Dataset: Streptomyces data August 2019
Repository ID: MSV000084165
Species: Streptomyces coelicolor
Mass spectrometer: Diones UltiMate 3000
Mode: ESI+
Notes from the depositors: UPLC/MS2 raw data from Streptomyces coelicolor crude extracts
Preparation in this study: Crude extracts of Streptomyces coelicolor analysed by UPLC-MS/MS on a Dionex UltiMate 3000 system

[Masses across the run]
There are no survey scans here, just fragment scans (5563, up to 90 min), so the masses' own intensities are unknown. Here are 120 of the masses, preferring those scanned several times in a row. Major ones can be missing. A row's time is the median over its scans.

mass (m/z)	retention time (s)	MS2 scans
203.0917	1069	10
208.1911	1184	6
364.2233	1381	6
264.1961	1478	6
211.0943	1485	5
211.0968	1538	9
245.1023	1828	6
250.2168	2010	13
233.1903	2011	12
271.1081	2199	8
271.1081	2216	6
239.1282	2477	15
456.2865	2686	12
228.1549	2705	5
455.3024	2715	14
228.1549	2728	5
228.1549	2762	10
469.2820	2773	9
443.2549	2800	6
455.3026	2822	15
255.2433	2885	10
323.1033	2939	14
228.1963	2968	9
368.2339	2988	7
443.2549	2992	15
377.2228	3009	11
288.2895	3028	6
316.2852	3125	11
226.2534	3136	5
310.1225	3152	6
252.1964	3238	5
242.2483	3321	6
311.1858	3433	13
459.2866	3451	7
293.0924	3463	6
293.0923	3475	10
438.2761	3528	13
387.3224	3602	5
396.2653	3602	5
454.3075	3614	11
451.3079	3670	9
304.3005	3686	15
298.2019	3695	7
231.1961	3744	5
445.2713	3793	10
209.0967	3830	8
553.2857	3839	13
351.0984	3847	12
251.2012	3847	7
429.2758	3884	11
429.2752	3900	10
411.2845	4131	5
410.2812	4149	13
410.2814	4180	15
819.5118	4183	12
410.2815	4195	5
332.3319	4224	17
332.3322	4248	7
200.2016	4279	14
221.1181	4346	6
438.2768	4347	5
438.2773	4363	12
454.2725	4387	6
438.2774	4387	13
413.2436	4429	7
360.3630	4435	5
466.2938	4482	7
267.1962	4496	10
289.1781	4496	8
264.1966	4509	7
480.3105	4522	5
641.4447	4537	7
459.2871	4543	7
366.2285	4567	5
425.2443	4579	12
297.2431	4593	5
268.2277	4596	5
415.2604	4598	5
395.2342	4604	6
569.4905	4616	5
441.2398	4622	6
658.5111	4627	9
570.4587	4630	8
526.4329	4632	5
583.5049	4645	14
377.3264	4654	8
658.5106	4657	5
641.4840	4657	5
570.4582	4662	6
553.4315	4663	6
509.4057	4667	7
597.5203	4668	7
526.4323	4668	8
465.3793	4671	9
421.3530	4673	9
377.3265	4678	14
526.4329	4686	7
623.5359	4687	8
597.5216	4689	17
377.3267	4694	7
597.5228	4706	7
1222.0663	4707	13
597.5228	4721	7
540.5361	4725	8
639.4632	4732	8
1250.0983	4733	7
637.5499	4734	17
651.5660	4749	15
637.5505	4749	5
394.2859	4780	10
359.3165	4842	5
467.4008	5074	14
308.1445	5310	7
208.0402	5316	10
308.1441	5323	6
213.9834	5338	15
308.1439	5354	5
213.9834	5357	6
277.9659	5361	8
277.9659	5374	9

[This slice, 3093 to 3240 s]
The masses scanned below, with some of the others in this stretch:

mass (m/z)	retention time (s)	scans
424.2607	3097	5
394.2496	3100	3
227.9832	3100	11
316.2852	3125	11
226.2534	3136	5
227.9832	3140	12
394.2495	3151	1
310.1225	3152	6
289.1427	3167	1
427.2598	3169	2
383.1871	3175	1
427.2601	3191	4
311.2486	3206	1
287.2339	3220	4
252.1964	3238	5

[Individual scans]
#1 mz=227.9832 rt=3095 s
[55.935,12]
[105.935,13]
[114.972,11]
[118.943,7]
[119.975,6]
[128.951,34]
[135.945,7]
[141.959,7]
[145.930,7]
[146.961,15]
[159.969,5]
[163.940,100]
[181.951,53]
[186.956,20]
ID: Reads as inorganic or metal-containing ion.

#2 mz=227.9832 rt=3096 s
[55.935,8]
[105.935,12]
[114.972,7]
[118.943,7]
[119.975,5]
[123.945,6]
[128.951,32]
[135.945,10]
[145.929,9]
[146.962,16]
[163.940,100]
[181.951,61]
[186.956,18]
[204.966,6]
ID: Reads as inorganic or metal-containing ion.

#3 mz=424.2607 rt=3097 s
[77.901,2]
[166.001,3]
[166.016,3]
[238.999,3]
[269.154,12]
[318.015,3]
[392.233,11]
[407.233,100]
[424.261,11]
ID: Likely formula C25H33N3O3 ([M+H]+, ion C25H34N3O3+). A better scan would help confirm this.
Ranked candidates for C25H33N3O3 [M+H]+:
- COC1=CC(c2ccc[nH]2)=NC1=Cc1ccc(CCCCCCCCCCC(=O)O)[nH]1 46%
- none of these 54%
Fragment ions:
- m/z 424.261 C25H34N3O3+ (precursor)
- m/z 407.233 C25H31N2O3+ (loss of NH3)
- m/z 392.233 C24H30N3O2+ (loss of CH4O)
- m/z 269.154 C18H21O2+ (loss of C7H13N3O)

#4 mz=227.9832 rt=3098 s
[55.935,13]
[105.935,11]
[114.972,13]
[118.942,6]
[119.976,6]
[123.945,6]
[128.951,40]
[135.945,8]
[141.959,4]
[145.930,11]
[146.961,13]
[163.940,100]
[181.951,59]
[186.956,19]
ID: Reads as inorganic or metal-containing ion.

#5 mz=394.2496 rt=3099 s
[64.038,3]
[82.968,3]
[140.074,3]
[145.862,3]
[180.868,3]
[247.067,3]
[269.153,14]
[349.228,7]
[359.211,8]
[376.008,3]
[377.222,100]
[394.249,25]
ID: Ion formula probably C24H32N3O2+. A better scan would help confirm this.
Fragment ions:
- m/z 394.249 C24H32N3O2+ (precursor)
- m/z 377.222 C24H29N2O2+ (loss of NH3)
- m/z 359.211 C24H27N2O+ (loss of H2O + NH3)
- m/z 349.228 C23H29N2O+ (loss of CH3NO)
- m/z 269.153 C18H21O2+ (loss of C6H11N3)

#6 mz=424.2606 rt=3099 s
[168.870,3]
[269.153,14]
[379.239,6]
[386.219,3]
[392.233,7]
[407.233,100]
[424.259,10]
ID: Likely formula C25H33N3O3 ([M+H]+, ion C25H34N3O3+). A better scan would help confirm this.
Ranked candidates for C25H33N3O3 [M+H]+:
- COC1=CC(c2ccc[nH]2)=NC1=Cc1ccc(CCCCCCCCCCC(=O)O)[nH]1 46%
- none of these 54%
Fragment ions:
- m/z 424.259 C25H34N3O3+ (precursor)
- m/z 407.233 C25H31N2O3+ (loss of NH3)
- m/z 392.233 C24H30N3O2+ (loss of CH4O)
- m/z 379.239 C24H31N2O2+ (loss of CH3NO)
- m/z 269.153 C18H21O2+ (loss of C7H13N3O)

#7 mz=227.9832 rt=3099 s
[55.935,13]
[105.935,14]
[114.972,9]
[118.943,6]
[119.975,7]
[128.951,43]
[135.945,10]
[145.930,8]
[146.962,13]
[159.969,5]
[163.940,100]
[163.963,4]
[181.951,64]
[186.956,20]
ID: Reads as inorganic or metal-containing ion.

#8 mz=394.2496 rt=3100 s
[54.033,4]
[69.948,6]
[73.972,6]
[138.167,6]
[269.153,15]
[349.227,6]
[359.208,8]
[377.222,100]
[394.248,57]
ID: Ion formula probably C24H32N3O2+. A better scan would help confirm this.
Fragment ions:
- m/z 394.248 C24H32N3O2+ (precursor)
- m/z 377.222 C24H29N2O2+ (loss of NH3)
- m/z 349.227 C23H29N2O+ (loss of CH3NO)
- m/z 269.153 C18H21O2+ (loss of C6H11N3)

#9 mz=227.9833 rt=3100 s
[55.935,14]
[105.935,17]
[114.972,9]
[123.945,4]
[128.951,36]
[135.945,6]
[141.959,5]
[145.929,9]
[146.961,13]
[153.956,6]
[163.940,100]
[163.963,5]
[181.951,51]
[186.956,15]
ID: Reads as inorganic or metal-containing ion.

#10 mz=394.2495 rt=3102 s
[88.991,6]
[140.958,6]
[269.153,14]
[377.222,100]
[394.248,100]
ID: Ion formula probably C24H32N3O2+.
Fragment ions:
- m/z 394.248 C24H32N3O2+ (precursor)
- m/z 377.222 C24H29N2O2+ (loss of NH3)
- m/z 269.153 C18H21O2+ (loss of C6H11N3)

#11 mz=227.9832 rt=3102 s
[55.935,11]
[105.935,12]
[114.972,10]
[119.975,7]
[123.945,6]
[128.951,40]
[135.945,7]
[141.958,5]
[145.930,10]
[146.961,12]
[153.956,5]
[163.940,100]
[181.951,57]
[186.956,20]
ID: Reads as inorganic or metal-containing ion.

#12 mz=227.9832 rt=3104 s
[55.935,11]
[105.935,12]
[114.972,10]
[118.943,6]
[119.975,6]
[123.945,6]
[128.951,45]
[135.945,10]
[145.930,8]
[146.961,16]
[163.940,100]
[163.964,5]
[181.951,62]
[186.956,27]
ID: Reads as inorganic or metal-containing ion.

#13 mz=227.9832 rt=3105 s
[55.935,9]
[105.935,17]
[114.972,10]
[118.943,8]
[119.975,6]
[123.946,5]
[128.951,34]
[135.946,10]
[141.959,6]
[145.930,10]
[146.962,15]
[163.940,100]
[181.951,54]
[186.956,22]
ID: Reads as inorganic or metal-containing ion.

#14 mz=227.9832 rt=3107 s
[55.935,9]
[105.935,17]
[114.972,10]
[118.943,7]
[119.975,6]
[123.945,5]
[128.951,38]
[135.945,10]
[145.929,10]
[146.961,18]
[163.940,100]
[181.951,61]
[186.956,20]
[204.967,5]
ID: Reads as inorganic or metal-containing ion.

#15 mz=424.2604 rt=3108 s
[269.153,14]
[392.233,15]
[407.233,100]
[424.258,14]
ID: Ion formula probably C25H34N3O3+.
Fragment ions:
- m/z 424.258 C25H34N3O3+ (precursor)
- m/z 407.233 C25H31N2O3+ (loss of NH3)
- m/z 392.233 C24H30N3O2+ (loss of CH4O)

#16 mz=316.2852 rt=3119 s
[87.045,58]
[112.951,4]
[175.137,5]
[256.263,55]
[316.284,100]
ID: Ion formula C18H38NO3+; adduct and structure open.
Fragment ions:
- m/z 316.284 C18H38NO3+ (precursor)
- m/z 256.263 C16H34NO+ (loss of C2H4O2)
- m/z 87.045 C4H7O2+

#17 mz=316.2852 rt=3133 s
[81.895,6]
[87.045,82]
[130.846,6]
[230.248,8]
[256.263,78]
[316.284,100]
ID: Ion formula C18H38NO3+; adduct and structure open.
Ranked candidates for C18H37NO3 [M+H]+:
- 2-[dodecyl(2-hydroxyethyl)amino]ethyl acetate, CCCCCCCCCCCCN(CCO)CCOC(C)=O 35%
- none of these 65%
Fragment ions:
- m/z 316.284 C18H38NO3+ (precursor)
- m/z 256.263 C16H34NO+ (loss of C2H4O2)
- m/z 230.248 C14H32NO+ (loss of C4H6O2)
- m/z 87.045 C4H7O2+

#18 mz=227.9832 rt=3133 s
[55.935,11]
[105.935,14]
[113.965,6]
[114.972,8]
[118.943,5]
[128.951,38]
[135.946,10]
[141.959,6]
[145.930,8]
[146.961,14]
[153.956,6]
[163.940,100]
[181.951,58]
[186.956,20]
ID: Reads as inorganic or metal-containing ion.

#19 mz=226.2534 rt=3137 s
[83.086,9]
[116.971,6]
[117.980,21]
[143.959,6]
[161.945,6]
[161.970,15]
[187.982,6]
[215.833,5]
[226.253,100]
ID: Ion formula probably C15H32N+.

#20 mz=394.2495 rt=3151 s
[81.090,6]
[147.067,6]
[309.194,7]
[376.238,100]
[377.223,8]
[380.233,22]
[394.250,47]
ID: Formula only (level 4): C24H31N3O2, [M+H]+.
Fragment ions:
- m/z 394.250 C24H32N3O2+ (precursor)
- m/z 380.233 C23H30N3O2+ (loss of CH2)
- m/z 377.223 C24H29N2O2+ (loss of NH3)
- m/z 376.238 C24H30N3O+ (loss of H2O)

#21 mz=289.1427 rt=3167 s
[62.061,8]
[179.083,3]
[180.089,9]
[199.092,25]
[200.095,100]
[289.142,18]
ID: Formula candidates: C12H22ClN4O2+, score 0.08.

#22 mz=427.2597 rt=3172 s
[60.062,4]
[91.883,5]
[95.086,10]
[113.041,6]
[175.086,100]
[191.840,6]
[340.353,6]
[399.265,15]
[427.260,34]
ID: Ion formula C25H35N2O4+; adduct and structure open.
Fragment ions:
- m/z 427.260 C25H35N2O4+ (precursor)
- m/z 399.265 C24H35N2O3+ (loss of CO)
- m/z 175.086 C10H11N2O+
- m/z 95.086 C7H11+

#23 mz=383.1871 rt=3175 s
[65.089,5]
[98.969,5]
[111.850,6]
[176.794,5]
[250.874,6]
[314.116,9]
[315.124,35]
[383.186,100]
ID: Formula candidates: C23H27O5+, score 0.39; C24H23N4O+, score 0.10. Mass differences fit C5H8 to 315.124.

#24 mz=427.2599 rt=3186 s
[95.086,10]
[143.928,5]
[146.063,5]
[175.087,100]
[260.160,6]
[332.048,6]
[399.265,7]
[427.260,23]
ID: Ion formula C25H35N2O4+; adduct and structure open.
Fragment ions:
- m/z 427.260 C25H35N2O4+ (precursor)
- m/z 399.265 C24H35N2O3+ (loss of CO)
- m/z 175.087 C10H11N2O+
- m/z 95.086 C7H11+

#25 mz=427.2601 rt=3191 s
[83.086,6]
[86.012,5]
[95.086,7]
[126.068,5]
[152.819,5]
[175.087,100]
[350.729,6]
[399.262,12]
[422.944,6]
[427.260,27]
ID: Ion formula C25H35N2O4+; adduct and structure open.
Fragment ions:
- m/z 427.260 C25H35N2O4+ (precursor)
- m/z 175.087 C10H11N2O+
- m/z 95.086 C7H11+
- m/z 83.086 C6H11+

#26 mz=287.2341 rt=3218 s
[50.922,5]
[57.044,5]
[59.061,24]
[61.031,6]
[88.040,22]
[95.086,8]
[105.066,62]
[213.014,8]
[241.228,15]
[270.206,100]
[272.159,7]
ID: Likely formula C15H30N2O3 ([M+H]+, ion C15H31N2O3+). Likely class: Carboxylic acids and derivatives.
Ranked candidates for C15H30N2O3 [M+H]+:
- CCCCCCCCCCCC(=O)NCC(N)C(=O)O (in silico) 16%
- CCCCCCCCCCCC(=O)NC(CN)C(=O)O (in silico) 5%
- none of these 79%
Fragment ions:
- m/z 270.206 C15H28NO3+ (loss of NH3)
- m/z 241.228 C14H29N2O+ (loss of CH2O2)
- m/z 105.066 C3H9N2O2+ (loss of C12H22O)
- m/z 95.086 C7H11+ (loss of C8H20N2O3)
- m/z 88.040 C3H6NO2+ (loss of C12H25NO)
- m/z 59.061 C2H7N2+

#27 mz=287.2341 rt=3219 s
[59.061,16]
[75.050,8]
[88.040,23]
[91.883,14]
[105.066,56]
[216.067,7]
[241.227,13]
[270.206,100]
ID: Likely formula C15H30N2O3 ([M+H]+, ion C15H31N2O3+).
Ranked candidates for C15H30N2O3 [M+H]+:
- CCCCCCCCCCCC(=O)NCC(N)C(=O)O (in silico) 16%
- CCCCCCCCCCCC(=O)NC(CN)C(=O)O (in silico) 5%
- none of these 79%
Fragment ions:
- m/z 270.206 C15H28NO3+ (loss of NH3)
- m/z 241.227 C14H29N2O+ (loss of CH2O2)
- m/z 105.066 C3H9N2O2+ (loss of C12H22O)
- m/z 88.040 C3H6NO2+ (loss of C12H25NO)
- m/z 59.061 C2H7N2+

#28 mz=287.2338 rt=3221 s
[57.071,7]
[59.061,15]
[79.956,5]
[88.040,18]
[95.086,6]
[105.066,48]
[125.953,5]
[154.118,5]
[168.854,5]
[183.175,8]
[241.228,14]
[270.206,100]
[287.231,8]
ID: Likely formula C15H30N2O3 ([M+H]+, ion C15H31N2O3+). Likely class: Carboxylic acids and derivatives.
Ranked candidates for C15H30N2O3 [M+H]+:
- CCCCCCCCCCCC(=O)NCC(N)C(=O)O (in silico) 16%
- CCCCCCCCCCCC(=O)NC(CN)C(=O)O (in silico) 5%
- none of these 79%
Fragment ions:
- m/z 287.231 C15H31N2O3+ (precursor)
- m/z 270.206 C15H28NO3+ (loss of NH3)
- m/z 241.228 C14H29N2O+ (loss of CH2O2)
- m/z 183.175 C12H23O+ (loss of C3H8N2O2)
- m/z 105.066 C3H9N2O2+ (loss of C12H22O)
- m/z 95.086 C7H11+ (loss of C8H20N2O3)
- m/z 88.040 C3H6NO2+ (loss of C12H25NO)
- m/z 59.061 C2H7N2+
- m/z 57.071 C4H9+

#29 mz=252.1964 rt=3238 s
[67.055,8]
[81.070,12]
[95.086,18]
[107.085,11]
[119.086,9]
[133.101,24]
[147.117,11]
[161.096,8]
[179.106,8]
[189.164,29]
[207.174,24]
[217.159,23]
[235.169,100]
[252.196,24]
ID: Ion formula C15H26NO2+; adduct and structure open.
Fragment ions:
- m/z 252.196 C15H26NO2+ (precursor)
- m/z 235.169 C15H23O2+ (loss of NH3)
- m/z 217.159 C15H21O+ (loss of H2O + NH3)
- m/z 189.164 C14H21+ (loss of CH5NO2)
- m/z 179.106 C11H15O2+ (loss of C4H11N)
- m/z 147.117 C11H15+ (loss of C4H11NO2)
- m/z 133.101 C10H13+ (loss of C5H13NO2)
- m/z 119.086 C9H11+ (loss of C6H15NO2)
- m/z 107.085 C8H11+ (loss of C7H15NO2)
- m/z 95.086 C7H11+ (loss of C8H15NO2)
- m/z 81.070 C6H9+ (loss of C9H17NO2)
- m/z 67.055 C5H7+ (loss of C10H19NO2)

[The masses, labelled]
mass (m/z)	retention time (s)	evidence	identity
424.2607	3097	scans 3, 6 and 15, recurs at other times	probably C25H33N3O3 [M+H]+ (perhaps background, or a peak's tail)
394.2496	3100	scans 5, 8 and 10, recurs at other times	tentatively C24H32N3O2+ (perhaps background, or a peak's tail)
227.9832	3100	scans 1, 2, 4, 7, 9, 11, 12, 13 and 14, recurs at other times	probably an inorganic or metal-containing ion (perhaps background, or a peak's tail)
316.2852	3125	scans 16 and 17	C18H38NO3+
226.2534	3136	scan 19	tentatively C15H32N+
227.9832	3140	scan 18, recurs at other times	probably an inorganic or metal-containing ion (perhaps background, or a peak's tail)
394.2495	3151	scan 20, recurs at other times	probably C24H31N3O2 [M+H]+ (perhaps background, or a peak's tail)
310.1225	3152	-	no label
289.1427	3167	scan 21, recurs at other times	no label (perhaps background, or a peak's tail)
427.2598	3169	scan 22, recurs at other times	C25H35N2O4+ (perhaps background, or a peak's tail)
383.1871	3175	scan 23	no label
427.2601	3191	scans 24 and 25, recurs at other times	C25H35N2O4+ (perhaps background, or a peak's tail)
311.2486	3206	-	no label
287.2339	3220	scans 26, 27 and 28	probably C15H30N2O3 [M+H]+
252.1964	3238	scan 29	C15H26NO2+